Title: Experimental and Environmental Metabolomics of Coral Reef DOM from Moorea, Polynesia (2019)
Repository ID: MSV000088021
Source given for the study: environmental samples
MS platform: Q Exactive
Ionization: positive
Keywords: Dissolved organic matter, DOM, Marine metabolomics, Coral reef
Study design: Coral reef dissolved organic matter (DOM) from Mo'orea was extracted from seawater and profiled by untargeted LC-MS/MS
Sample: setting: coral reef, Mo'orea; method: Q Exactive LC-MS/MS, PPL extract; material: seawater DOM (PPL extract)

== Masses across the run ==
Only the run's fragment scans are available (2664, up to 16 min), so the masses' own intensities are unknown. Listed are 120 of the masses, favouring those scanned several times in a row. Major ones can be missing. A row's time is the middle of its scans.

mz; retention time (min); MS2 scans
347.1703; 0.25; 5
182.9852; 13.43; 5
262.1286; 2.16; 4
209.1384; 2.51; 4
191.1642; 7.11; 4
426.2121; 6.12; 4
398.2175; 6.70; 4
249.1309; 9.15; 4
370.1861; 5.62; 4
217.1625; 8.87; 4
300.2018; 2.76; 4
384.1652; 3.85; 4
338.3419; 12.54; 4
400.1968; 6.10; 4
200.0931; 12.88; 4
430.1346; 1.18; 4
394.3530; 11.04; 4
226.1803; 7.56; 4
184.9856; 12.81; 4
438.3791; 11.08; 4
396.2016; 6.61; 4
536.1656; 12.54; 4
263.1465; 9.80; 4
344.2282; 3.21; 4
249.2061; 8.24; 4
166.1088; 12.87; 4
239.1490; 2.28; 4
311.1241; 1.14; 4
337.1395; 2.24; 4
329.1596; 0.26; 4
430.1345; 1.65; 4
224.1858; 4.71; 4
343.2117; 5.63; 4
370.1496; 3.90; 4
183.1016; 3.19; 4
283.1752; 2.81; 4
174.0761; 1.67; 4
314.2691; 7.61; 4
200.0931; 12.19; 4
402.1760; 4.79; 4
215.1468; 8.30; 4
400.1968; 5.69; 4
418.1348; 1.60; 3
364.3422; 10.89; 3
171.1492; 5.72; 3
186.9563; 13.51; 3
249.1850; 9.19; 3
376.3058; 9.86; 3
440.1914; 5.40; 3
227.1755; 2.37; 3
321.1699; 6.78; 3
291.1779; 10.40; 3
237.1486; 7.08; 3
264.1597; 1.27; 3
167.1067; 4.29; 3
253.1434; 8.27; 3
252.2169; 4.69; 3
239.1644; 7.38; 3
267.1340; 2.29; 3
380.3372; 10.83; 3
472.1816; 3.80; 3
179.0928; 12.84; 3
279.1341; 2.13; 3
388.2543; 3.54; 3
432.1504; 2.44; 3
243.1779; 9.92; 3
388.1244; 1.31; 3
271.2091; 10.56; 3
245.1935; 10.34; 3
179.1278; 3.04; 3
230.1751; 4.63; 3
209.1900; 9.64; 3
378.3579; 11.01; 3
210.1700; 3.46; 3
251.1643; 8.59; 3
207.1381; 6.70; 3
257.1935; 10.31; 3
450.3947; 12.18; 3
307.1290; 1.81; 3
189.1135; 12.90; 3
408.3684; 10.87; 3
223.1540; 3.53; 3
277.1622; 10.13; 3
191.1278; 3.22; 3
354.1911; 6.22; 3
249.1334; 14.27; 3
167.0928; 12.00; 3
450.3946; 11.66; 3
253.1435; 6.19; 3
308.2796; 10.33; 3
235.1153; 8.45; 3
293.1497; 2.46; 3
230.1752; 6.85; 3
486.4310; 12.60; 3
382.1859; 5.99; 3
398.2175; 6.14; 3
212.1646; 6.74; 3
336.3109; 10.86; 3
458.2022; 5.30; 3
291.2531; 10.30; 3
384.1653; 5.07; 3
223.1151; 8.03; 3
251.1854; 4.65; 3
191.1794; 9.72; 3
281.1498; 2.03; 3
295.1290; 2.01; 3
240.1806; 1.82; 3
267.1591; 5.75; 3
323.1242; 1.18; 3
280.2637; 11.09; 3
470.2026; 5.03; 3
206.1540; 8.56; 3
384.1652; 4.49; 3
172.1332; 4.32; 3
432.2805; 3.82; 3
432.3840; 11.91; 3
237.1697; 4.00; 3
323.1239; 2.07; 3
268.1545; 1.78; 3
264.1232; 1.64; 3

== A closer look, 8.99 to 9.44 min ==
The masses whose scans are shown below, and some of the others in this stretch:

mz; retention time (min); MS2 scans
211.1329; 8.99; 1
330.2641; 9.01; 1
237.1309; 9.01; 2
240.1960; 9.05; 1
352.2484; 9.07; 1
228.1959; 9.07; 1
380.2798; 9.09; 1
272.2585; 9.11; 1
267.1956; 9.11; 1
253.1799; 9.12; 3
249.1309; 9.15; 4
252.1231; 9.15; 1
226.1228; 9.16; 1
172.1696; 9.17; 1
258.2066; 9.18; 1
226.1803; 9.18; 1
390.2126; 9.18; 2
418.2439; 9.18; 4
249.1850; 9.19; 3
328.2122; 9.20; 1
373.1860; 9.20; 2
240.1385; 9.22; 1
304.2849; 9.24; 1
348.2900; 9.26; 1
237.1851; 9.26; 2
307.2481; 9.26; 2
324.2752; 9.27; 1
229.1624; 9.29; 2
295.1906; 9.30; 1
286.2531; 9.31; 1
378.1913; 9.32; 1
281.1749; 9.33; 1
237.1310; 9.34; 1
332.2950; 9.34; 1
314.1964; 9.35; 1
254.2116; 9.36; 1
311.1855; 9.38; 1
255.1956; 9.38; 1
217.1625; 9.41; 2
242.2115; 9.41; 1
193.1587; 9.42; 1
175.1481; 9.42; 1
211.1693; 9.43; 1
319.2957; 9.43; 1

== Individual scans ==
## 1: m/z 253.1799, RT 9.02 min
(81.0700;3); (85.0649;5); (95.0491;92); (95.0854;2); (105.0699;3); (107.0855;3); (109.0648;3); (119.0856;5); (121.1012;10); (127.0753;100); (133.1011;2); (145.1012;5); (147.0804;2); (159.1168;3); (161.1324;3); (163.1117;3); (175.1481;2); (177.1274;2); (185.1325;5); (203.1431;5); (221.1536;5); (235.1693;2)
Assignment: Ion C15H25O3+, likely [M+H]+ of C15H24O3; structure open. (p = 0.90).
Assigned peaks: 221.1536 C14H21O2+ (loss of CH4O) | 203.1431 C14H19O+ | 185.1325 C14H17+ | 127.0753 C7H11O2+ | 121.1012 C9H13+ | 119.0856 C9H11+ | 95.0491 C6H7O+ | 85.0649 C5H9O+

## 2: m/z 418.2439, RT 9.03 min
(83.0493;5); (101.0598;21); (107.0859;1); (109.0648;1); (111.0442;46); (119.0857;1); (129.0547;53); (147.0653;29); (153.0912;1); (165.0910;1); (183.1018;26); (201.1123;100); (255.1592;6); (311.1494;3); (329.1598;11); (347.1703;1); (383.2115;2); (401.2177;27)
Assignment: Formula C20H32O8, ion [M+NH4]+. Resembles (AA-BD)2 cylic (O=C1CCCCC(=O)OCCCCOC(=O)CCCCC(=O)OCCCCO1) but not peak for peak; possibly an isomer.
Assigned peaks: 401.2177 C20H33O8+ (loss of NH3) | 255.1592 C14H23O4+ | 201.1123 C10H17O4+ | 183.1018 C10H15O3+ | 147.0653 C6H11O4+ | 129.0547 C6H9O3+ | 111.0442 C6H7O2+ | 101.0598 C5H9O2+ | 83.0493 C5H7O+

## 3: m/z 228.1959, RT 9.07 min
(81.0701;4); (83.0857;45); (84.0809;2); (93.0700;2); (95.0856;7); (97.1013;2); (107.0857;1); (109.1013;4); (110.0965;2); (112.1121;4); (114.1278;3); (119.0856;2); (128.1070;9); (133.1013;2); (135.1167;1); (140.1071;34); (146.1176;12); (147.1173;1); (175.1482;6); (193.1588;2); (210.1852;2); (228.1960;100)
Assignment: Composition C13H26NO2+; not identified further. (p = 1.00).
Assigned peaks: 228.1960 C13H26NO2+ precursor | 210.1852 C13H24NO+ (loss of H2O) | 193.1588 C13H21O+ (loss of H2O + NH3) | 175.1482 C13H19+ (loss of 2 H2O + NH3) | 146.1176 C7H16NO2+ (loss of C6H10) | 140.1071 C8H14NO+ (loss of C5H12O) | 133.1013 C10H13+ | 128.1070 C7H14NO+ | 114.1278 C7H16N+ | 112.1121 C7H14N+ | 109.1013 C8H13+ | 97.1013 C7H13+ | 95.0856 C7H11+ | 84.0809 C5H10N+ | 83.0857 C6H11+ | 81.0701 C6H9+

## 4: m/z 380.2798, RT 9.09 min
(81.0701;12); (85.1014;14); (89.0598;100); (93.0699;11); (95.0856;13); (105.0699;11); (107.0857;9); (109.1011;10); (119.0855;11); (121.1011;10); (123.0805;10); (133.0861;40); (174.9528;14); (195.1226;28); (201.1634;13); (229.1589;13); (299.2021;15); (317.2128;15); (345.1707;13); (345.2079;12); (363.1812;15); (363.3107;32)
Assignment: Best ion formula, uncertain: C22H38NO4+. (p = 0.87).
Assigned peaks: 201.1634 C15H21+ | 123.0805 C8H11O+ | 121.1011 C9H13+ | 119.0855 C9H11+ | 109.1011 C8H13+ | 107.0857 C8H11+ | 105.0699 C8H9+ | 95.0856 C7H11+ | 93.0699 C7H9+ | 85.1014 C6H13+ | 81.0701 C6H9+

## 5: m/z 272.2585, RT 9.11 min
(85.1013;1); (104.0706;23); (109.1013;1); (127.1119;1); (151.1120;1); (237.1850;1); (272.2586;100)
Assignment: [M+H]+ of C16H33NO2; probably 2-(Dodecyldimethylammonio)acetate, CCCCCCCCCCCC[N+](C)(C)CC(=O)[O-] or a near isomer. (p = 0.78). Class: Carboxylic acids and derivatives.
Assigned peaks: 272.2586 C16H34NO2+ precursor | 104.0706 C4H10NO2+ | 85.1013 C6H13+

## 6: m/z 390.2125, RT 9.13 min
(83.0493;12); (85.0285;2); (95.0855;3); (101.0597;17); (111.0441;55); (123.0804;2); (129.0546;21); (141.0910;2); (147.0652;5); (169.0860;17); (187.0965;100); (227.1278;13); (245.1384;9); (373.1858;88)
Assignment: Composition C18H32NO8+; not identified further. (p = 1.00). Class: Carboxylic acids and derivatives.
Assigned peaks: 373.1858 C18H29O8+ (loss of NH3) | 245.1384 C12H21O5+ | 227.1278 C12H19O4+ | 187.0965 C9H15O4+ | 169.0860 C9H13O3+ | 147.0652 C6H11O4+ | 129.0546 C6H9O3+ | 111.0441 C6H7O2+ | 101.0597 C5H9O2+ | 83.0493 C5H7O+

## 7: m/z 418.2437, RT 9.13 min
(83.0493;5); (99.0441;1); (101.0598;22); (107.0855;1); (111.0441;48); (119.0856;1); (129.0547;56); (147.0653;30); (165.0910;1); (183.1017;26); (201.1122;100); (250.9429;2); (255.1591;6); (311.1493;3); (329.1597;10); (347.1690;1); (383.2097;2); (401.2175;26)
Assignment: Formula C20H32O8, ion [M+NH4]+. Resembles (AA-BD)2 cylic (O=C1CCCCC(=O)OCCCCOC(=O)CCCCC(=O)OCCCCO1) but not peak for peak; possibly an isomer.
Assigned peaks: 401.2175 C20H33O8+ (loss of NH3) | 255.1591 C14H23O4+ | 201.1122 C10H17O4+ | 183.1017 C10H15O3+ | 147.0653 C6H11O4+ | 129.0547 C6H9O3+ | 111.0441 C6H7O2+ | 101.0598 C5H9O2+ | 83.0493 C5H7O+

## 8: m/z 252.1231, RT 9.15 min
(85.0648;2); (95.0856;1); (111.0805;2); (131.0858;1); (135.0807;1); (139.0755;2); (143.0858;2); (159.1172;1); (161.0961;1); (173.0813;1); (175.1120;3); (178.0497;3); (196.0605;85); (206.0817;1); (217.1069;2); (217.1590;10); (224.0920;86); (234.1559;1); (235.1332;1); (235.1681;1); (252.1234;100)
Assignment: [M+H]+ of C13H17NO4, probably CCOC(=O)c1cc(C(=O)OCC)c(C)nc1C. (p = 0.72). Class: Pyridines and derivatives.
Chance of each structure for C13H17NO4 [M+H]+: 0.72 CCOC(=O)c1cc(C(=O)OCC)c(C)nc1C | 0.08 diethyl 2-ethylpyridine-3,5-dicarboxylate, CCOC(=O)c1cnc(CC)c(C(=O)OCC)c1 | 0.20 none of these
Assigned peaks: 252.1234 C13H18NO4+ precursor | 224.0920 C11H14NO4+ (loss of C2H4) | 196.0605 C9H10NO4+ (loss of C4H8)

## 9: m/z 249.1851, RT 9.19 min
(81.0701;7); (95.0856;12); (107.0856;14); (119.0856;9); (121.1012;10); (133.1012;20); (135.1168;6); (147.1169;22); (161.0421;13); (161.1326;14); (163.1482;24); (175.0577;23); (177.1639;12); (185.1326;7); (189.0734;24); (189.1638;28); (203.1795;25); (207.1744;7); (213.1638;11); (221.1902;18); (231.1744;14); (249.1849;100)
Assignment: Composition C16H25O2+; not identified further. (p = 1.00).
Assigned peaks: 249.1849 C16H25O2+ precursor | 231.1744 C16H23O+ (loss of H2O) | 221.1902 C15H25O+ (loss of CO) | 213.1638 C16H21+ (loss of 2 H2O) | 207.1744 C14H23O+ (loss of C2H2O) | 203.1795 C15H23+ (loss of CH2O2) | 189.1638 C14H21+ (loss of C2H4O2) | 185.1326 C14H17+ | 177.1639 C13H21+ (loss of C3H4O2) | 163.1482 C12H19+ (loss of C4H6O2) | 161.1326 C12H17+ (loss of C4H8O2) | 147.1169 C11H15+ | 135.1168 C10H15+ | 133.1012 C10H13+ | 121.1012 C9H13+ | 119.0856 C9H11+ | 107.0856 C8H11+ | 95.0856 C7H11+ | 81.0701 C6H9+

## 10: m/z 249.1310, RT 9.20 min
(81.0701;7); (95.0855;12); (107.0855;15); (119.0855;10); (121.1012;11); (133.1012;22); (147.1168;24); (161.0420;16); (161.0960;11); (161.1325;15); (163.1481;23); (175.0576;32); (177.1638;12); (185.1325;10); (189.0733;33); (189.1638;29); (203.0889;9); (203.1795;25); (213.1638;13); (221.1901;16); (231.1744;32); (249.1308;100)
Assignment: Composition C15H21OS+; not identified further. (p = 0.91).
Assigned peaks: 249.1308 C15H21OS+ precursor | 203.0889 C13H15S+ (loss of C2H6O) | 189.1638 C14H21+ (loss of COS) | 189.0733 C12H13S+ (loss of C3H8O) | 185.1325 C14H17+ (loss of CH4OS) | 177.1638 C13H21+ (loss of C2OS) | 175.0576 C11H11S+ (loss of C4H10O) | 163.1481 C12H19+ (loss of C3H2OS) | 161.1325 C12H17+ (loss of C3H4OS) | 161.0960 C11H13O+ (loss of C4H8S) | 161.0420 C10H9S+ (loss of C5H12O) | 147.1168 C11H15+ | 133.1012 C10H13+ | 121.1012 C9H13+ | 119.0855 C9H11+ | 107.0855 C8H11+ | 95.0855 C7H11+ | 81.0701 C6H9+

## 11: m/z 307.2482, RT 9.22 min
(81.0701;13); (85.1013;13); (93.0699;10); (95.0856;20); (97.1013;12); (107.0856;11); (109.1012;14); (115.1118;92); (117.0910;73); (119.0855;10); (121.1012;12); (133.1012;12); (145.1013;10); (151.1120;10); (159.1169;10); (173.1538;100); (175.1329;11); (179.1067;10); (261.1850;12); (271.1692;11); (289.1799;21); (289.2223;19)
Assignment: Ion C16H35O5+, likely [M+H]+ of C16H34O5; structure open. (p = 0.97).
Assigned peaks: 175.1329 C9H19O3+ | 173.1538 C10H21O2+ | 159.1169 C12H15+ | 151.1120 C10H15O+ | 145.1013 C11H13+ | 133.1012 C10H13+ | 121.1012 C9H13+ | 119.0855 C9H11+ | 117.0910 C6H13O2+ | 115.1118 C7H15O+ | 109.1012 C8H13+ | 107.0856 C8H11+ | 97.1013 C7H13+ | 95.0856 C7H11+ | 93.0699 C7H9+ | 85.1013 C6H13+ | 81.0701 C6H9+

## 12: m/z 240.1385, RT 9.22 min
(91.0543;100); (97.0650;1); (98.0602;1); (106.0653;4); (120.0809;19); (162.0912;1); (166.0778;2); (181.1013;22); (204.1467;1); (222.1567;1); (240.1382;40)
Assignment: [M+H]+ of C16H17NO; best candidate, uncertain: N,N-dibenzylacetamide, CC(=O)N(Cc1ccccc1)Cc1ccccc1. (p = 0.59). Class: Benzene and substituted derivatives.
Chance of each structure for C16H17NO [M+H]+: 0.59 N,N-dibenzylacetamide, CC(=O)N(Cc1ccccc1)Cc1ccccc1 | 0.41 none of these
Assigned peaks: 240.1382 C16H18NO+ precursor | 181.1013 C14H13+ (loss of C2H5NO) | 120.0809 C8H10N+ | 106.0653 C7H8N+ | 91.0543 C7H7+

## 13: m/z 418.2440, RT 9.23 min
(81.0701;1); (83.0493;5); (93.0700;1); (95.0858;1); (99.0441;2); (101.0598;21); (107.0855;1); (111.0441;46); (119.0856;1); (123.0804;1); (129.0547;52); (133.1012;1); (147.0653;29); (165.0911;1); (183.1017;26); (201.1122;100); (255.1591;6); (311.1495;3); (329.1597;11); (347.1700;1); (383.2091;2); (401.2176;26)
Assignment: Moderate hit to (AA-BD)2 cylic, O=C1CCCCC(=O)OCCCCOC(=O)CCCCC(=O)OCCCCO1; C20H32O8 as [M+NH4]+. The formula is firmer than the structure.
Assigned peaks: 401.2176 C20H33O8+ (loss of NH3) | 255.1591 C14H23O4+ | 201.1122 C10H17O4+ | 183.1017 C10H15O3+ | 147.0653 C6H11O4+ | 129.0547 C6H9O3+ | 111.0441 C6H7O2+ | 101.0598 C5H9O2+ | 83.0493 C5H7O+

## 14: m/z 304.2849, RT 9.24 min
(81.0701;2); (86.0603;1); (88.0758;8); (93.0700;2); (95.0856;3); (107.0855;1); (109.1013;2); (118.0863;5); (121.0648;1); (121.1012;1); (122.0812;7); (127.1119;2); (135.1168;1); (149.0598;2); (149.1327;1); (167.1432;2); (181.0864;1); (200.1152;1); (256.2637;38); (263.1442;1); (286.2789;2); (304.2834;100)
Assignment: Tentatively N,N-bis(2-hydroxyethyl)tridecan-1-amine oxide, CCCCCCCCCCCCC[N+]([O-])(CCO)CCO or a related isomer (C17H37NO3, [M+H]+). (p = 0.62).
Assigned peaks: 304.2834 C17H38NO3+ precursor | 256.2637 C16H34NO+ (loss of CH4O2) | 167.1432 C11H19O+ | 127.1119 C8H15O+ | 122.0812 C4H12NO3+ | 118.0863 C5H12NO2+ | 109.1013 C8H13+ | 95.0856 C7H11+ | 93.0700 C7H9+ | 88.0758 C4H10NO+ | 81.0701 C6H9+

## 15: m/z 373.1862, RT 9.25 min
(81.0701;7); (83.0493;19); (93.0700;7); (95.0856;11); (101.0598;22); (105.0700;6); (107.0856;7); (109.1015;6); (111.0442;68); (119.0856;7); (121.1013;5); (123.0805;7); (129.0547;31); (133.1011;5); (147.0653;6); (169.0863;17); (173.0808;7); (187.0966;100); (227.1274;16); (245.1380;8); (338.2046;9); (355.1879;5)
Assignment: Composition C18H29O8+; not identified further. (p = 0.96).
Assigned peaks: 245.1380 C12H21O5+ | 227.1274 C12H19O4+ | 187.0966 C9H15O4+ | 173.0808 C8H13O4+ | 169.0863 C9H13O3+ | 147.0653 C6H11O4+ | 133.1011 C10H13+ | 129.0547 C6H9O3+ | 123.0805 C8H11O+ | 121.1013 C9H13+ | 119.0856 C9H11+ | 111.0442 C6H7O2+ | 109.1015 C8H13+ | 107.0856 C8H11+ | 105.0700 C8H9+ | 101.0598 C5H9O2+ | 95.0856 C7H11+ | 93.0700 C7H9+ | 83.0493 C5H7O+ | 81.0701 C6H9+

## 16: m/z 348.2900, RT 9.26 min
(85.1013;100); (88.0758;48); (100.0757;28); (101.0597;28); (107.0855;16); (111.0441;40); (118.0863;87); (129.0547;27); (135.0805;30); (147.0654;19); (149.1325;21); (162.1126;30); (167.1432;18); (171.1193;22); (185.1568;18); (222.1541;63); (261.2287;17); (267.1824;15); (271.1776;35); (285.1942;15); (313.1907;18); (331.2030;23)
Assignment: Best ion formula, uncertain: C22H38NO2+. (p = 0.72).
Assigned peaks: 167.1432 C11H19O+ | 149.1325 C11H17+ | 135.0805 C9H11O+ | 118.0863 C5H12NO2+ | 111.0441 C6H7O2+ | 107.0855 C8H11+ | 101.0597 C5H9O2+ | 100.0757 C5H10NO+ | 88.0758 C4H10NO+ | 85.1013 C6H13+

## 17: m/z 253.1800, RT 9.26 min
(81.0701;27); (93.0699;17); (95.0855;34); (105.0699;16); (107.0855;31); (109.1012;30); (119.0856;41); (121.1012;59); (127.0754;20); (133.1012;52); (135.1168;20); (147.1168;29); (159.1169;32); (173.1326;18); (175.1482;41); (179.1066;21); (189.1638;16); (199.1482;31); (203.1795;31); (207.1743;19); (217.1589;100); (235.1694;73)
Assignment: Composition C15H25O3+; not identified further. (p = 1.00).
Assigned peaks: 235.1694 C15H23O2+ (loss of H2O) | 217.1589 C15H21O+ (loss of 2 H2O) | 207.1743 C14H23O+ (loss of CH2O2) | 199.1482 C15H19+ (loss of 3 H2O) | 189.1638 C14H21+ (loss of CH2O2 + H2O) | 179.1066 C11H15O2+ (loss of C4H10O) | 175.1482 C13H19+ (loss of C2H6O3) | 173.1326 C13H17+ | 159.1169 C12H15+ | 147.1168 C11H15+ | 135.1168 C10H15+ | 133.1012 C10H13+ | 127.0754 C7H11O2+ | 121.1012 C9H13+ | 119.0856 C9H11+ | 109.1012 C8H13+ | 107.0855 C8H11+ | 105.0699 C8H9+ | 95.0855 C7H11+ | 93.0699 C7H9+ | 81.0701 C6H9+

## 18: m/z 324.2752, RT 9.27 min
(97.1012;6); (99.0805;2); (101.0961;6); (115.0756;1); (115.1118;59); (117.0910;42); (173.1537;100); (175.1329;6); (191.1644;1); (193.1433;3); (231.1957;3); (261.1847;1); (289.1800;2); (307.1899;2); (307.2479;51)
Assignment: Appears at about the same time as scan 11, and the two masses fit one molecule, C16H34O5, as [M+H]+ there and [M+NH4]+ here. Without that clue: Losses from the precursor: NH3 to 307.2479. By mass alone: 117.0910 C6H13O2+, 115.1118 C7H15O+, 101.0961 C6H13O+, 97.1012 C7H13+.

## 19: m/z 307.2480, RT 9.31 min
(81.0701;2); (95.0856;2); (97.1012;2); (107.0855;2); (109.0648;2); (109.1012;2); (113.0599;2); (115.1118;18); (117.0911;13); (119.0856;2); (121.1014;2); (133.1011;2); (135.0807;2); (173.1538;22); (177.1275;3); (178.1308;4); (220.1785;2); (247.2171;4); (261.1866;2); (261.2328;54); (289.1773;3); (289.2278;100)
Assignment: Best ion formula, uncertain: C16H35O5+. This scan alone may not settle the call. Much of the strong signal is not assigned to this ion.

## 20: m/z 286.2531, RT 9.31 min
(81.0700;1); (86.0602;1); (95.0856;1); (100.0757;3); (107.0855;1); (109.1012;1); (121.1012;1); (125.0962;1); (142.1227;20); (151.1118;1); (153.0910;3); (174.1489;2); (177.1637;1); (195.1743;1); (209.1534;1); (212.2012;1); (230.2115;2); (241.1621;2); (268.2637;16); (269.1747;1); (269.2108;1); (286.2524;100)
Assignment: By mass alone: 95.0856 C7H11+, 86.0602 C4H8NO+.

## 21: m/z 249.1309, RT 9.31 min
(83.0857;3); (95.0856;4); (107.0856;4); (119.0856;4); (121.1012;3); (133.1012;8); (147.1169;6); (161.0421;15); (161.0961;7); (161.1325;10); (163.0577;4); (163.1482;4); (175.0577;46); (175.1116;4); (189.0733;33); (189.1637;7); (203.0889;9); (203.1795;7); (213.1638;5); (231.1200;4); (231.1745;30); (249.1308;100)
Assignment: Composition C15H21OS+; not identified further. (p = 0.91).
Assigned peaks: 249.1308 C15H21OS+ precursor | 231.1200 C15H19S+ (loss of H2O) | 203.0889 C13H15S+ (loss of C2H6O) | 189.1637 C14H21+ (loss of COS) | 189.0733 C12H13S+ (loss of C3H8O) | 175.1116 C12H15O+ (loss of C3H6S) | 175.0577 C11H11S+ (loss of C4H10O) | 163.1482 C12H19+ (loss of C3H2OS) | 163.0577 C10H11S+ (loss of C5H10O) | 161.1325 C12H17+ (loss of C3H4OS) | 161.0961 C11H13O+ (loss of C4H8S) | 161.0421 C10H9S+ (loss of C5H12O) | 147.1169 C11H15+ | 133.1012 C10H13+ | 121.1012 C9H13+ | 119.0856 C9H11+ | 107.0856 C8H11+ | 95.0856 C7H11+ | 83.0857 C6H11+

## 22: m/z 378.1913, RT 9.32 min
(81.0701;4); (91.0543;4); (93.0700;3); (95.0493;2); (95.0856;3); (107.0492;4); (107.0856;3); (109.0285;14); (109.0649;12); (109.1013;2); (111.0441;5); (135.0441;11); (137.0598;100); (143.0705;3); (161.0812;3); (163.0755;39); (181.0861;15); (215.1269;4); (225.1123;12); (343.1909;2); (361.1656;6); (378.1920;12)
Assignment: [M+NH4]+ of C20H24O6; best candidate, uncertain: Dibenzo-18-crown-6, c1ccc2c(c1)OCCOCCOc1ccccc1OCCOCCO2. (p = 0.68). Class: Organooxygen compounds.
Chance of each structure for C20H24O6 [M+NH4]+: 0.68 Dibenzo-18-crown-6, c1ccc2c(c1)OCCOCCOc1ccccc1OCCOCCO2 | 0.07 c1ccc2c(c1)OCCOCCOCCOc1ccccc1OCCO2 | 0.25 none of these
Assigned peaks: 378.1920 C20H28NO6+ precursor | 361.1656 C20H25O6+ (loss of NH3) | 225.1123 C12H17O4+ | 181.0861 C10H13O3+ | 163.0755 C10H11O2+ | 137.0598 C8H9O2+ | 135.0441 C8H7O2+ | 111.0441 C6H7O2+ | 109.0649 C7H9O+ | 109.0285 C6H5O2+ | 107.0492 C7H7O+ | 91.0543 C7H7+

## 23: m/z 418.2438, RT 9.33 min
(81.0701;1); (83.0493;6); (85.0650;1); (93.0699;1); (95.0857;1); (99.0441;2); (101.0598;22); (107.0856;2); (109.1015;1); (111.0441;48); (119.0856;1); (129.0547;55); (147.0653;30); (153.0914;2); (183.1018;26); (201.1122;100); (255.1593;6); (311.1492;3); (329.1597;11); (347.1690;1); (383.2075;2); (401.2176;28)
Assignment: [M+NH4]+ of C20H32O8. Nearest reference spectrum (AA-BD)2 cylic, O=C1CCCCC(=O)OCCCCOC(=O)CCCCC(=O)OCCCCO1; the fit is partial, so an isomer is as likely.
Assigned peaks: 401.2176 C20H33O8+ (loss of NH3) | 255.1593 C14H23O4+ | 201.1122 C10H17O4+ | 183.1018 C10H15O3+ | 147.0653 C6H11O4+ | 129.0547 C6H9O3+ | 111.0441 C6H7O2+ | 101.0598 C5H9O2+ | 83.0493 C5H7O+

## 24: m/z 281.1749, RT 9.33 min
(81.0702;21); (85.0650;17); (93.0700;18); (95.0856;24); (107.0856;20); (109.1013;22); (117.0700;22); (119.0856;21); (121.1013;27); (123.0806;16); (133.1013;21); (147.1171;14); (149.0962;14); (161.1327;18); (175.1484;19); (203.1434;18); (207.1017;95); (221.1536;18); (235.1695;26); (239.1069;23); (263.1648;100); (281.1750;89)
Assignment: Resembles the [M+H-H2O]+ spectrum of 5-hydroxyculmorin (CC1(C)C(O)CCC2(C)C3C(O)CC2(C)C(O)C31, m/z 237.1849); the precursor differs by +CO2. 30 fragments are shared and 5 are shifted. Ion formula C16H25O4+. The formula is firmer than the structure.
Assigned peaks: 281.1750 C16H25O4+ precursor | 263.1648 C16H23O3+ (loss of H2O) | 235.1695 C15H23O2+ (loss of CH2O2) | 221.1536 C14H21O2+ (loss of C2H4O2) | 207.1017 C12H15O3+ (loss of C4H10O) | 175.1484 C13H19+ | 161.1327 C12H17+ | 149.0962 C10H13O+ | 147.1171 C11H15+ | 133.1013 C10H13+ | 123.0806 C8H11O+ | 121.1013 C9H13+ | 119.0856 C9H11+ | 117.0700 C9H9+ | 109.1013 C8H13+ | 107.0856 C8H11+ | 95.0856 C7H11+ | 93.0700 C7H9+ | 85.0650 C5H9O+ | 81.0702 C6H9+

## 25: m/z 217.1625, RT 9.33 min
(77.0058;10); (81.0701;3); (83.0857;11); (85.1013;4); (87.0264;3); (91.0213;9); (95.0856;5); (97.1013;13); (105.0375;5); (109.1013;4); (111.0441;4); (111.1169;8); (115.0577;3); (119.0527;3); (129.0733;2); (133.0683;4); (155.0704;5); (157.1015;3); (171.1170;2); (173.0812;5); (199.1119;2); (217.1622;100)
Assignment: Ion C12H25OS+, likely [M+H]+ of C12H24OS; structure open. This scan alone may not settle the call. (p = 0.84).
Assigned peaks: 217.1622 C12H25OS+ precursor | 133.0683 C6H13OS+ (loss of C6H12) | 129.0733 C7H13S+ (loss of C5H12O) | 119.0527 C5H11OS+ (loss of C7H14) | 115.0577 C6H11S+ | 111.1169 C8H15+ | 109.1013 C8H13+ | 105.0375 C4H9OS+ | 97.1013 C7H13+ | 95.0856 C7H11+ | 91.0213 C3H7OS+ | 87.0264 C4H7S+ | 85.1013 C6H13+ | 83.0857 C6H11+ | 81.0701 C6H9+ | 77.0058 C2H5OS+

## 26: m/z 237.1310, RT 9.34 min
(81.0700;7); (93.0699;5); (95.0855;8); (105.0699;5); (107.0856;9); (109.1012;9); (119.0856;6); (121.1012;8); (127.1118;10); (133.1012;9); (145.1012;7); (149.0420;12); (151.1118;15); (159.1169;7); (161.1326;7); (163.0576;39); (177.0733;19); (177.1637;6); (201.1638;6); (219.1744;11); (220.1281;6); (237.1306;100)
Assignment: Composition C14H21OS+; not identified further. (p = 0.98).
Assigned peaks: 237.1306 C14H21OS+ precursor | 220.1281 C14H20S+• | 177.1637 C13H21+ (loss of COS) | 177.0733 C11H13S+ (loss of C3H8O) | 163.0576 C10H11S+ (loss of C4H10O) | 161.1326 C12H17+ (loss of C2H4OS) | 159.1169 C12H15+ (loss of C2H6OS) | 151.1118 C10H15O+ (loss of C4H6S) | 149.0420 C9H9S+ (loss of C5H12O) | 145.1012 C11H13+ (loss of C3H8OS) | 133.1012 C10H13+ | 127.1118 C8H15O+ | 121.1012 C9H13+ | 119.0856 C9H11+ | 109.1012 C8H13+ | 107.0856 C8H11+ | 105.0699 C8H9+ | 95.0855 C7H11+ | 93.0699 C7H9+ | 81.0700 C6H9+

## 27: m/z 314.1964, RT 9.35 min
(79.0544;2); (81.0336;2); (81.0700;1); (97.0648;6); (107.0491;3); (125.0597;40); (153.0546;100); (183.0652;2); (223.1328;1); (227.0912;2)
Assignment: Ion C16H28NO5+, likely [M+NH4]+ of C16H24O5; structure open. (p = 0.87).
Assigned peaks: 153.0546 C8H9O3+ | 125.0597 C7H9O2+ | 97.0648 C6H9O+

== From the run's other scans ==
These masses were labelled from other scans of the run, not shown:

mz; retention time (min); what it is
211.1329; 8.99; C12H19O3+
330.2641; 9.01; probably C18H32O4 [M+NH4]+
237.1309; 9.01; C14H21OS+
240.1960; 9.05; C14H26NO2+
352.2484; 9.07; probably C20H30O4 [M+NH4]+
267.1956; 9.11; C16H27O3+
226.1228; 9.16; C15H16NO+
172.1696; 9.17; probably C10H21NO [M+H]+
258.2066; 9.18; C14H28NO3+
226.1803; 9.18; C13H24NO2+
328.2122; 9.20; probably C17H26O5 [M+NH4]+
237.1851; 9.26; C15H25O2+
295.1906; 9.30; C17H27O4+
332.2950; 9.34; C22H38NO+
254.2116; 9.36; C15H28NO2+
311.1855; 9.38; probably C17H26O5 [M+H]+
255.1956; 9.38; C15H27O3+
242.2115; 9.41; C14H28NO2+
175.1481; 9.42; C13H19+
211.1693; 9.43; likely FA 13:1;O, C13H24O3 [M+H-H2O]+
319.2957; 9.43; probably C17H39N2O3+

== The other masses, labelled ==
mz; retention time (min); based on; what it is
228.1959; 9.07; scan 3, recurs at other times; C13H26NO2+ (perhaps background, or a peak's tail)
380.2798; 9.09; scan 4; tentatively C22H38NO4+
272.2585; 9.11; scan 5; likely 2-(Dodecyldimethylammonio)acetate or an isomer, C16H33NO2 [M+H]+, usually a lab contaminant
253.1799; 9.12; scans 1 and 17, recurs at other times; probably C15H24O3 [M+H]+ (perhaps background, or a peak's tail)
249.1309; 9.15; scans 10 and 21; C15H21OS+
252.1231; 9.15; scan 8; likely CCOC(=O)c1cc(C(=O)OCC)c(C)nc1C, C13H17NO4 [M+H]+
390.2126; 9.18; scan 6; C18H32NO8+
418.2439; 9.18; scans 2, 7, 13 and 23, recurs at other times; tentatively (AA-BD)2 cylic or an isomer, C20H32O8 [M+NH4]+, usually a lab contaminant (perhaps background, or a peak's tail)
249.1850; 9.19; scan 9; C16H25O2+
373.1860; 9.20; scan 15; C18H29O8+
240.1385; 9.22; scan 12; tentatively N,N-dibenzylacetamide, C16H17NO [M+H]+
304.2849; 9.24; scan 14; tentatively N,N-bis(2-hydroxyethyl)tridecan-1-amine oxide or an isomer, C17H37NO3 [M+H]+, usually a lab contaminant
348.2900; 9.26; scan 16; tentatively C22H38NO2+
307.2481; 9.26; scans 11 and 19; probably C16H34O5 [M+H]+
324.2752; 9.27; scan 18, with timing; probably [M+NH4]+ of the molecule that gives 307.2481 (C16H34O5)
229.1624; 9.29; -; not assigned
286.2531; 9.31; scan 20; not assigned
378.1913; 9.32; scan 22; tentatively Dibenzo-18-crown-6, C20H24O6 [M+NH4]+, usually a lab contaminant
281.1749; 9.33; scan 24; C16H25O4+
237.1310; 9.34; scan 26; C14H21OS+
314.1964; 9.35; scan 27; probably C16H24O5 [M+NH4]+
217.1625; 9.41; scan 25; probably C12H24OS [M+H]+
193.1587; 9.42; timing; probably [M+H-2H2O]+ of the molecule that gives 211.1693 (likely FA 13:1;O)

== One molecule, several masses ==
- At 9.26 min, 2 masses probably come from one molecule, C16H34O5: 307.2481 [M+H]+ and 324.2752 [M+NH4]+.
- At 9.43 min, 2 masses probably come from one molecule, likely FA 13:1;O (C13H24O3): 211.1693 [M+H-H2O]+ and 193.1587 [M+H-2H2O]+.